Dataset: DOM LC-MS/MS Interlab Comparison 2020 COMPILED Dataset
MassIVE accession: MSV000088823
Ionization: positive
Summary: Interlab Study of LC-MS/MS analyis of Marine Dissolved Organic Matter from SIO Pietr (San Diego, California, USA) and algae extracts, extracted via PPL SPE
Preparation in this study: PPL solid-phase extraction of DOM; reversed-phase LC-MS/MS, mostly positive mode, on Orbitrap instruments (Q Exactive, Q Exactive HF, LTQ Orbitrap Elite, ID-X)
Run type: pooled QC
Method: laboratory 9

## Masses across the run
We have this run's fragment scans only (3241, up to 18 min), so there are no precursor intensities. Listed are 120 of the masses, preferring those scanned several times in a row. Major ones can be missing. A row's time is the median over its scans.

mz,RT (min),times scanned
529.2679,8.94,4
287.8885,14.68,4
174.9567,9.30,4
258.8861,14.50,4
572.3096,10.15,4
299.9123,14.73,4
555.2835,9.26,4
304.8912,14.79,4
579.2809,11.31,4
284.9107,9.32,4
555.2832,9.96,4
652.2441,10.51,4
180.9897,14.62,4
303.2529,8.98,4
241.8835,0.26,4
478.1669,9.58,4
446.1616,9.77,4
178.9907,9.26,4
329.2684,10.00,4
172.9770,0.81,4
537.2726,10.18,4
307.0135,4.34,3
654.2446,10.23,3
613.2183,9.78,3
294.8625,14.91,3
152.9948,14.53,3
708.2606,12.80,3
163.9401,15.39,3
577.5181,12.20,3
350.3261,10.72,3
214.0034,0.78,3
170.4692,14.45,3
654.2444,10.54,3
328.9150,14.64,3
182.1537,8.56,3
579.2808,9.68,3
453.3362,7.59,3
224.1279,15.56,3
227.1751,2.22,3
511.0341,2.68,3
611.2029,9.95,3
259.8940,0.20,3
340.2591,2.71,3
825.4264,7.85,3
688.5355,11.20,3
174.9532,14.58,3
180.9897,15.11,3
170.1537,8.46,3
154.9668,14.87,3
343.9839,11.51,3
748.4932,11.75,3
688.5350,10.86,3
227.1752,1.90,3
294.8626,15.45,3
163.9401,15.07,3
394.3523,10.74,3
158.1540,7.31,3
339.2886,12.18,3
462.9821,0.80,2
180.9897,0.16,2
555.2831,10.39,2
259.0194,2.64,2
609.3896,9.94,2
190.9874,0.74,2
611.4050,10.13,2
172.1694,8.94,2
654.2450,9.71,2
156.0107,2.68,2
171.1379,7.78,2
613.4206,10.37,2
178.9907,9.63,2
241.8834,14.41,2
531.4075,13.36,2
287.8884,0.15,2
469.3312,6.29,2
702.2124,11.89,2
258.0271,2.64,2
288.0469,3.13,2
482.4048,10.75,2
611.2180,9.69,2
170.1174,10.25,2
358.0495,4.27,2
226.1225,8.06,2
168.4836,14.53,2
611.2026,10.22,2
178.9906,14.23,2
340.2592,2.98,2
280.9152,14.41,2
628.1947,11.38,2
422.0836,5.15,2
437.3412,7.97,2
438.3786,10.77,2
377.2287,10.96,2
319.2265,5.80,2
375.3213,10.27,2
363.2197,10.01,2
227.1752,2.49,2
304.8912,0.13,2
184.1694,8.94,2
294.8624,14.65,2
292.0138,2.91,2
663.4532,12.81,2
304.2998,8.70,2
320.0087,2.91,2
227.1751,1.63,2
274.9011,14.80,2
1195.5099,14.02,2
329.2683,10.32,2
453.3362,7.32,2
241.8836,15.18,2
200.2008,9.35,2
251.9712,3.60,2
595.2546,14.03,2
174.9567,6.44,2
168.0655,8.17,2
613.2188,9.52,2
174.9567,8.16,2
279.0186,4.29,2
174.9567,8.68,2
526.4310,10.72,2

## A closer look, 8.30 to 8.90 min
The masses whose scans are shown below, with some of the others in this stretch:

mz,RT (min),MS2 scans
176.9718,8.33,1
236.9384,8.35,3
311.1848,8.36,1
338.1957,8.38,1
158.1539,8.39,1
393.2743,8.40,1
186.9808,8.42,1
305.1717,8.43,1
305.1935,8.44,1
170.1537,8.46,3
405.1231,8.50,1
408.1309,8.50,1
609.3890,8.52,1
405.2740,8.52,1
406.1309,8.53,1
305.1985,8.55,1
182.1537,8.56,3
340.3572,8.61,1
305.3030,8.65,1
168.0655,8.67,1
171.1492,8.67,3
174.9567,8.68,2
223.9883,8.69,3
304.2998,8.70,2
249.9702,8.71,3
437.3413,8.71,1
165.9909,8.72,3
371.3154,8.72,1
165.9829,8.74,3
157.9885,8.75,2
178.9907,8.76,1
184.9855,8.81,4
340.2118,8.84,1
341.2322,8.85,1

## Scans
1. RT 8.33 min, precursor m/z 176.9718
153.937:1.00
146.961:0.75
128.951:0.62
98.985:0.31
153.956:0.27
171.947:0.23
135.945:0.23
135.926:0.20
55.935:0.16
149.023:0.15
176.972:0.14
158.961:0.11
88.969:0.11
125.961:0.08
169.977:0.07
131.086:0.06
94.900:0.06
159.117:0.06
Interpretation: Likely inorganic or metal-containing ion.

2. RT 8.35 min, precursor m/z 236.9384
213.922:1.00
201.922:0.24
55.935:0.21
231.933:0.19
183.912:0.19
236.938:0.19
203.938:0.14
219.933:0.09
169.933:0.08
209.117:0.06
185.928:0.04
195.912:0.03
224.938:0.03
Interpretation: Likely inorganic or metal-containing ion.

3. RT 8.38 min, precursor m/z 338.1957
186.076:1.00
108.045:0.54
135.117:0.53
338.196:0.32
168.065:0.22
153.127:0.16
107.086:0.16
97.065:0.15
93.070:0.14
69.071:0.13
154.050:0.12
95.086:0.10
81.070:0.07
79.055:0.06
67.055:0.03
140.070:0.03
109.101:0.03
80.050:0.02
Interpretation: Likely formula C18H27NO5 ([M+H]+, ion C18H28NO5+).
Assigned peaks:
69.071 C5H9+
79.055 C6H7+
81.070 C6H9+
93.070 C7H9+
95.086 C7H11+
97.065 C6H9O+
107.086 C8H11+
108.045 C6H6NO+
135.117 C10H15+
153.127 C10H17O+ (C8H11NO4 lost)
154.050 C7H8NO3+ (C11H20O2 lost)
168.065 C8H10NO3+ (C10H18O2 lost)
186.076 C8H12NO4+ (C10H16O lost)
338.196 precursor

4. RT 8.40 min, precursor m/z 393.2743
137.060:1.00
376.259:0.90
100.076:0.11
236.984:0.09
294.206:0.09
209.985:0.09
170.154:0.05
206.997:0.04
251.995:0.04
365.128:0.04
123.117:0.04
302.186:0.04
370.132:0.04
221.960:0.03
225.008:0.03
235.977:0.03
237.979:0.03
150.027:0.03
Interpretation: Likely formula C22H36N2O4 ([M+H]+, ion C22H37N2O4+).
Assigned peaks:
100.076 C5H10NO+
123.117 C9H15+
137.060 C8H9O2+
170.154 C10H20NO+
294.206 C17H28NO3+ (C5H9NO lost)

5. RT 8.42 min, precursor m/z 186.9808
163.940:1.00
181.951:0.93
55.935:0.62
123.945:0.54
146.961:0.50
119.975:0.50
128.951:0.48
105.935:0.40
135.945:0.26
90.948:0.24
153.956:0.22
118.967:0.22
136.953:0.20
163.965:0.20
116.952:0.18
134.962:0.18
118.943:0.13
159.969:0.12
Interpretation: Likely inorganic or metal-containing ion.

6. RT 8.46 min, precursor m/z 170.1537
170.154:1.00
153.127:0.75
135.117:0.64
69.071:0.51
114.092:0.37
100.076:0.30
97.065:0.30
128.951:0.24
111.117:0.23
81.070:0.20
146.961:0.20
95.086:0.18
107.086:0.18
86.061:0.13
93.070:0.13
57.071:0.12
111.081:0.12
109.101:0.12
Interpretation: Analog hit: 10-Hydroxydecanoic acid | O=C(O)CCCCCCCCCO | [M+H-H2O]+ | delta -0.9840 | +HN -O. That gives C10H20NO+. Reads as O replaced by NH (such as acid to amide). The link is tentative.
Assigned peaks:
57.071 C4H9+ (C6H11NO lost)
69.071 C5H9+ (C5H11NO lost)
81.070 C6H9+ (C4H11NO lost)
93.070 C7H9+
95.086 C7H11+ (C3H9NO lost)
97.065 C6H9O+ (C4H11N lost)
100.076 C5H10NO+ (C5H10 lost)
107.086 C8H11+
109.101 C8H13+ (C2H7NO lost)
111.081 C7H11O+ (C3H9N lost)
111.117 C8H15+ (C2H5NO lost)
114.092 C6H12NO+ (C4H8 lost)
135.117 C10H15+ (H2O + NH3 lost)
153.127 C10H17O+ (NH3 lost)
170.154 precursor

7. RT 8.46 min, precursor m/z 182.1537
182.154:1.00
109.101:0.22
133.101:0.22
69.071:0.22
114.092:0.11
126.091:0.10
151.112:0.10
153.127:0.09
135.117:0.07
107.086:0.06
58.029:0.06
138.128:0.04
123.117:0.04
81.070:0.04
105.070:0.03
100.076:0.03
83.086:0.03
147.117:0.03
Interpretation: Composition C11H20NO+; not identified further.
Assigned peaks:
58.029 C2H4NO+ (C9H16 lost)
69.071 C5H9+ (C6H11NO lost)
81.070 C6H9+ (C5H11NO lost)
83.086 C6H11+ (C5H9NO lost)
100.076 C5H10NO+ (C6H10 lost)
105.070 C8H9+
107.086 C8H11+ (C3H9NO lost)
109.101 C8H13+ (C3H7NO lost)
114.092 C6H12NO+ (C5H8 lost)
123.117 C9H15+ (C2H5NO lost)
126.091 C7H12NO+ (C4H8 lost)
133.101 C10H13+
135.117 C10H15+ (CH5NO lost)
138.128 C9H16N+ (C2H4O lost)
147.117 C11H15+ (H2O + NH3 lost)
151.112 C10H15O+ (CH5N lost)
153.127 C10H17O+ (CH3N lost)
182.154 precursor

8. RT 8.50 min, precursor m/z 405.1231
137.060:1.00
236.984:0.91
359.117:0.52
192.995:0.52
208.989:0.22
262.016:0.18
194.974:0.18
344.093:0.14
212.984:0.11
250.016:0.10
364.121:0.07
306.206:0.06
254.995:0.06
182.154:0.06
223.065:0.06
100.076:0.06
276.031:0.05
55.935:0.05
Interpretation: Candidate ion formulas, none certain: C18H21N4O5S+, score 0.12. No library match.

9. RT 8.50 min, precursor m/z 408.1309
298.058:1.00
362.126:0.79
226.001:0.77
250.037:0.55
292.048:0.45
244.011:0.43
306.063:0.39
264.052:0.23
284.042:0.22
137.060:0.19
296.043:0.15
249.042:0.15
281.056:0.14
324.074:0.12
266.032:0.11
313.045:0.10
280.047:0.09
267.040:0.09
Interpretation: Neutral losses: CH2O2 to 362.126. Formula: undetermined. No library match.

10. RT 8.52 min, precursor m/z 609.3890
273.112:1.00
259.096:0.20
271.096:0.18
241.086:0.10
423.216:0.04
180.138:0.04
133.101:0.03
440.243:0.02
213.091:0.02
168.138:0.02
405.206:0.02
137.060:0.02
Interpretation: Tentatively COc1cc(CNC(=O)CCCCC=CC(C)C)cc(-c2cc(CNC(=O)CCCCC=CC(C)C)cc(OC)c2O)c1O or a related isomer (C36H52N2O6, [M+H]+).
Chance of each structure for C36H52N2O6 [M+H]+:
COc1cc(CNC(=O)CCCCC=CC(C)C)cc(-c2cc(CNC(=O)CCCCC=CC(C)C)cc(OC)c2O)c1O 33%
COc1c(O)ccc(CNC(=O)CCCCC=CC(C)C)c1-c1c(CNC(=O)CCCCC=CC(C)C)ccc(O)c1OC 6%
COc1cc(CNC(=O)CCCCC=CC(C)C)cc(-c2c(CNC(=O)CCCCC=CC(C)C)ccc(O)c2OC)c1O 6%
COc1cc(CNC(=O)CCCCC=CC(C)C)ccc1Oc1cc(CNC(=O)CCCCC=CC(C)C)cc(OC)c1O 5%
not listed 50%
Assigned peaks:
241.086 C15H13O3+
259.096 C15H15O4+
271.096 C16H15O4+
273.112 C16H17O4+

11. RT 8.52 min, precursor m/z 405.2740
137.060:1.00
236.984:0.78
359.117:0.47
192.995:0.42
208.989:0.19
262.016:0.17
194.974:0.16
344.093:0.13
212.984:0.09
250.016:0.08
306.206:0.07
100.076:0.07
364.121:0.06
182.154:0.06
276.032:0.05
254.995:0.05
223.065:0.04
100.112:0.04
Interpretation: Tentative composition C23H37N2O4+. Some main peaks are unassigned, so the spectrum may be mixed.

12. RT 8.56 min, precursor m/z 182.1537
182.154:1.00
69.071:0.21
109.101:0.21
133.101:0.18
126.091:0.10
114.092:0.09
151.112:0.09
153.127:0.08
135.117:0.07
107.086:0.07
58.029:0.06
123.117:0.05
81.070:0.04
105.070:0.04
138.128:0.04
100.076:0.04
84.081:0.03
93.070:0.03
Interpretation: Likely formula C11H19NO ([M+H]+, ion C11H20NO+).
Assigned peaks:
58.029 C2H4NO+ (C9H16 lost)
69.071 C5H9+ (C6H11NO lost)
81.070 C6H9+ (C5H11NO lost)
84.081 C5H10N+ (C6H10O lost)
93.070 C7H9+ (C4H11NO lost)
100.076 C5H10NO+ (C6H10 lost)
105.070 C8H9+
107.086 C8H11+ (C3H9NO lost)
109.101 C8H13+ (C3H7NO lost)
114.092 C6H12NO+ (C5H8 lost)
123.117 C9H15+ (C2H5NO lost)
126.091 C7H12NO+ (C4H8 lost)
133.101 C10H13+
135.117 C10H15+ (CH5NO lost)
138.128 C9H16N+ (C2H4O lost)
151.112 C10H15O+ (CH5N lost)
153.127 C10H17O+ (CH3N lost)
182.154 precursor

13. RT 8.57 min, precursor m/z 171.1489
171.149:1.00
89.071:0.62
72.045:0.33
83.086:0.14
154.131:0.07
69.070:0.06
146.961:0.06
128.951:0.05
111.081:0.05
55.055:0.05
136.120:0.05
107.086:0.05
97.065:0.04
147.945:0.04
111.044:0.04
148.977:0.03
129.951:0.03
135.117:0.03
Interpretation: Likely formula C9H18N2O ([M+H]+, ion C9H19N2O+). This scan alone may not settle the call.
Chance of each structure for C9H18N2O [M+H]+:
3-Cyclohexyl-1,1-dimethylurea, CN(C)C(=O)NC1CCCCC1 46%
not listed 54%
Assigned peaks:
55.055 C4H7+ (C5H12N2O lost)
69.070 C5H9+ (C4H10N2O lost)
72.045 C3H6NO+ (C6H13N lost)
83.086 C6H11+ (C3H8N2O lost)
89.071 C3H9N2O+ (C6H10 lost)
97.065 C6H9O+ (C3H10N2 lost)
107.086 C8H11+
111.081 C7H11O+ (C2H8N2 lost)
171.149 precursor

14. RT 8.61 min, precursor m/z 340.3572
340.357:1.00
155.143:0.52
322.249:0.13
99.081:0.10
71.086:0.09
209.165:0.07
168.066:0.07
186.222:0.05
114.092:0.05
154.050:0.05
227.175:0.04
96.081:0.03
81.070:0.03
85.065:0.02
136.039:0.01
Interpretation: Composition C22H46NO+; not identified further.
Assigned peaks:
71.086 C5H11+
81.070 C6H9+
96.081 C6H10N+
99.081 C6H11O+
114.092 C6H12NO+
155.143 C10H19O+ (C12H27N lost)
186.222 C12H28N+ (C10H18O lost)
340.357 precursor

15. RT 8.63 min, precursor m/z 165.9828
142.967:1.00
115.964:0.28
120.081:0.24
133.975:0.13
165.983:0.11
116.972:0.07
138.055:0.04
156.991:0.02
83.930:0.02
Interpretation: Likely inorganic or metal-containing ion.

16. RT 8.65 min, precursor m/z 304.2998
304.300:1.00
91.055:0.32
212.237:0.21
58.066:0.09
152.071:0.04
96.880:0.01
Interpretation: Benzododecinium, CCCCCCCCCCCC[N+](C)(C)Cc1ccccc1 or a close isomer (C21H38N, [M]+). Class: Benzene and substituted derivatives.
Chance of each structure for C21H38N [M]+:
Benzododecinium, CCCCCCCCCCCC[N+](C)(C)Cc1ccccc1 48%
not listed 52%
Assigned peaks:
58.066 C3H8N+
91.055 C7H7+
212.237 C14H30N+ (C7H8 lost)
304.300 precursor

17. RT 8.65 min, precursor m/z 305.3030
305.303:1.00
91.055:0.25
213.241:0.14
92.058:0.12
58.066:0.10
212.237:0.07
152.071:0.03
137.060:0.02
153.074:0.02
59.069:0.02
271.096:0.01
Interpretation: Tentatively Benzododecinium, CCCCCCCCCCCC[N+](C)(C)Cc1ccccc1 or a related isomer (C21H38N, [M]+). What was isolated is the M+1 isotope of that ion.

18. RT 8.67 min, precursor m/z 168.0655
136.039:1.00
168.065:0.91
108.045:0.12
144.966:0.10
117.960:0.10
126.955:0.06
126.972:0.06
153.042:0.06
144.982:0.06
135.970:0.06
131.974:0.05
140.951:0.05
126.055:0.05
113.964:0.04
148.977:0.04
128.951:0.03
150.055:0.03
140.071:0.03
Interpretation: Tentative composition C8H10NO3+. The call may need more than this one scan.
Assigned peaks:
108.045 C6H6NO+ (C2H4O2 lost)
126.055 C6H8NO2+ (C2H2O lost)
136.039 C7H6NO2+ (CH4O lost)
168.065 precursor

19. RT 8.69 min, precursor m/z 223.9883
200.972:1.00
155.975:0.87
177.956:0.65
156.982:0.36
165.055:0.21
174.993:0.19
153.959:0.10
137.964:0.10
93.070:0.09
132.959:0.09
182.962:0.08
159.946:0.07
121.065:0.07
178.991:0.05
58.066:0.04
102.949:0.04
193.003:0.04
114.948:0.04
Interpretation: Likely inorganic or metal-containing ion.

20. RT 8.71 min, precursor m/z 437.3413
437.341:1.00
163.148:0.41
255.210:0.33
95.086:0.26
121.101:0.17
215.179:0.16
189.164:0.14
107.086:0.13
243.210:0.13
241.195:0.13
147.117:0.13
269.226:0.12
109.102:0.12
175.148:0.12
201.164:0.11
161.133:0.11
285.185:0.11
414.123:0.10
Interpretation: Composition C30H45O2+; not identified further. Class: Prenol lipids.
Assigned peaks:
95.086 C7H11+
107.086 C8H11+
109.102 C8H13+
121.101 C9H13+
147.117 C11H15+
161.133 C12H17+
163.148 C12H19+
175.148 C13H19+
189.164 C14H21+
201.164 C15H21+
215.179 C16H23+
241.195 C18H25+ (C12H20O2 lost)
243.210 C18H27+ (C12H18O2 lost)
255.210 C19H27+ (C11H18O2 lost)
269.226 C20H29+ (C10H16O2 lost)
285.185 C19H25O2+ (C11H20 lost)
437.341 precursor

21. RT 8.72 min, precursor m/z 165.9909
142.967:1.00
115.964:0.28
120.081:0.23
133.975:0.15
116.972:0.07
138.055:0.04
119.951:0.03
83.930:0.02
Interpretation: Likely inorganic or metal-containing ion.

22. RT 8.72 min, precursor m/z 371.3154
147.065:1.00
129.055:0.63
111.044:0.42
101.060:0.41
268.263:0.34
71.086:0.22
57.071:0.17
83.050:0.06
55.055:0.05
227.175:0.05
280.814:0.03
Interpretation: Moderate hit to Di(2-ethylhexyl) adipate, CCC(CCCC)COC(=O)CCCCC(=O)OCC(CC)CCCC; C22H42O4 as [M+H]+. The formula is firmer than the structure. (Lipids and lipid-like molecules / Fatty Acyls).
Assigned peaks:
55.055 C4H7+
57.071 C4H9+
71.086 C5H11+
101.060 C5H9O2+
111.044 C6H7O2+
129.055 C6H9O3+
147.065 C6H11O4+

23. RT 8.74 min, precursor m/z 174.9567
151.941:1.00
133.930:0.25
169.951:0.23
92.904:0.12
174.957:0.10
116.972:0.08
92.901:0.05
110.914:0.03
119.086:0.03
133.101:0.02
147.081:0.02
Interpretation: Likely inorganic or metal-containing ion.

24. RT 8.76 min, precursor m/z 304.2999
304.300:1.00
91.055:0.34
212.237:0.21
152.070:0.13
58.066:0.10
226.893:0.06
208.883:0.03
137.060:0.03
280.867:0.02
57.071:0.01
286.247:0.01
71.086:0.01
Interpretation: Benzododecinium, CCCCCCCCCCCC[N+](C)(C)Cc1ccccc1 or a close isomer (C21H38N, [M]+). Class: Benzene and substituted derivatives.
Chance of each structure for C21H38N [M]+:
Benzododecinium, CCCCCCCCCCCC[N+](C)(C)Cc1ccccc1 46%
not listed 54%
Assigned peaks:
58.066 C3H8N+
91.055 C7H7+
212.237 C14H30N+ (C7H8 lost)
304.300 precursor

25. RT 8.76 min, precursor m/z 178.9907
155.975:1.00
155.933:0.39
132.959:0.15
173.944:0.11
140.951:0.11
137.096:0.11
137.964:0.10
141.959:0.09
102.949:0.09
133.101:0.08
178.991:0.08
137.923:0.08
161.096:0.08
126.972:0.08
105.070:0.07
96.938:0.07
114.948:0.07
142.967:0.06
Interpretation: Likely inorganic or metal-containing ion.

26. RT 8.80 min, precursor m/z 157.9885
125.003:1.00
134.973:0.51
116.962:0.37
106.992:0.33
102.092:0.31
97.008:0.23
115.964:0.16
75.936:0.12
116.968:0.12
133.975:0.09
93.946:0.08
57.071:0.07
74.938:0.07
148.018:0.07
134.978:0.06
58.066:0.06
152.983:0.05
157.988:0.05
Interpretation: Likely calcium adduct ion: CaC5H5NONa+.

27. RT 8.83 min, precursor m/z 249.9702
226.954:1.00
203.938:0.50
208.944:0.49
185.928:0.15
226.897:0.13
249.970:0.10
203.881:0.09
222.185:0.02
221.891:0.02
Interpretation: Likely inorganic or metal-containing ion.

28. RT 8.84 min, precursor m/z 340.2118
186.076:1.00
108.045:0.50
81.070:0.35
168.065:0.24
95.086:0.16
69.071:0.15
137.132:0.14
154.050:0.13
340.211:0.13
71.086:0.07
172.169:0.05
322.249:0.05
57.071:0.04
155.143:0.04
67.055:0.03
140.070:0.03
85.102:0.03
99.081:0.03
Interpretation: Likely formula C18H29NO5 ([M+H]+, ion C18H30NO5+).
Assigned peaks:
57.071 C4H9+
69.071 C5H9+
71.086 C5H11+
81.070 C6H9+
95.086 C7H11+
108.045 C6H6NO+
137.132 C10H17+
154.050 C7H8NO3+ (C11H22O2 lost)
155.143 C10H19O+ (C8H11NO4 lost)
168.065 C8H10NO3+ (C10H20O2 lost)
172.169 C10H22NO+ (C8H8O4 lost)
186.076 C8H12NO4+ (C10H18O lost)
340.211 precursor

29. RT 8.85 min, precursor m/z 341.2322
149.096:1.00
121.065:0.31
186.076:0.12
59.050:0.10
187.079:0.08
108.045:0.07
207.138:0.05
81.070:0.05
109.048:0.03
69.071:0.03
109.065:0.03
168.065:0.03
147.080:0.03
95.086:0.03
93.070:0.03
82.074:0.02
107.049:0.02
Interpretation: Tentative composition C19H33O5+.
Assigned peaks:
59.050 C3H7O+
81.070 C6H9+
121.065 C8H9O+
149.096 C10H13O+ (C9H20O4 lost)
207.138 C13H19O2+ (C6H14O3 lost)

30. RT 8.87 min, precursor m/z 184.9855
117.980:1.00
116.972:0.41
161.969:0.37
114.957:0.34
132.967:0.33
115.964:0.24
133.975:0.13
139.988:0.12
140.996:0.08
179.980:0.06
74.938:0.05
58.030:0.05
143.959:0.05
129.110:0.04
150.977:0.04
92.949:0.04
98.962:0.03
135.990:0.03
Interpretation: Likely inorganic or metal-containing ion.

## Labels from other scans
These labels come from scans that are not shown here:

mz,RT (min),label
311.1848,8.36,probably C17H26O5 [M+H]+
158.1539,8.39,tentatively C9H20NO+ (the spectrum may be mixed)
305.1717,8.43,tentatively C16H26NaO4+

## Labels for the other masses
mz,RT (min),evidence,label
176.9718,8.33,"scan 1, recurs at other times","probably an inorganic or metal-containing ion (perhaps background, or a peak's tail)"
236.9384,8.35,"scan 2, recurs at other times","probably an inorganic or metal-containing ion (perhaps background, or a peak's tail)"
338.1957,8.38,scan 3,probably C18H27NO5 [M+H]+
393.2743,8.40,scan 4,probably C22H36N2O4 [M+H]+
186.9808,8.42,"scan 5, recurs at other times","probably an inorganic or metal-containing ion (perhaps background, or a peak's tail)"
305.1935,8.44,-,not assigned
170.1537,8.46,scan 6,C10H20NO+
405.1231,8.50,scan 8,not assigned
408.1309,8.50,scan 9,not assigned
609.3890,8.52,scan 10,"tentatively COc1cc(CNC(=O)CCCCC=CC(C)C)cc(-c2cc(CNC(=O)CCCCC=CC(C)C)cc(OC)c2O)c1O or an isomer, C36H52N2O6 [M+H]+"
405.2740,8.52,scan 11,tentatively C23H37N2O4+ (the spectrum may be mixed)
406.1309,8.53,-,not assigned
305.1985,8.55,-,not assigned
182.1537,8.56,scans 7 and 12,probably C11H19NO [M+H]+
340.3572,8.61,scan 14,C22H46NO+
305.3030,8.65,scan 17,perhaps an isotope peak of C21H38N+
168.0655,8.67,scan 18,tentatively C8H10NO3+
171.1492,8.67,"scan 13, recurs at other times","probably C9H18N2O [M+H]+ (perhaps background, or a peak's tail)"
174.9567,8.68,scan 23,probably an inorganic or metal-containing ion
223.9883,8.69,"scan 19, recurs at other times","probably an inorganic or metal-containing ion (perhaps background, or a peak's tail)"
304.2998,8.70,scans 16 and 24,"Benzododecinium or an isomer, C21H38N [M]+, usually a lab contaminant"
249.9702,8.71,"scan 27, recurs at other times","probably an inorganic or metal-containing ion (perhaps background, or a peak's tail)"
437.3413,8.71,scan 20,C30H45O2+
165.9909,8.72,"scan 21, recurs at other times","probably an inorganic or metal-containing ion (perhaps background, or a peak's tail)"
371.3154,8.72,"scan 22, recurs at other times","tentatively Di(2-ethylhexyl) adipate or an isomer, C22H42O4 [M+H]+, usually a lab contaminant (perhaps background, or a peak's tail)"
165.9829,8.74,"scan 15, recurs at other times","probably an inorganic or metal-containing ion (perhaps background, or a peak's tail)"
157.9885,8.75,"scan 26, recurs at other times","probably a calcium adduct ion (perhaps background, or a peak's tail)"
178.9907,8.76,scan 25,probably an inorganic or metal-containing ion
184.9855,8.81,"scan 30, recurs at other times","probably an inorganic or metal-containing ion (perhaps background, or a peak's tail)"
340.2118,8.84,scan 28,probably C18H29NO5 [M+H]+
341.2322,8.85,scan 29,tentatively C19H33O5+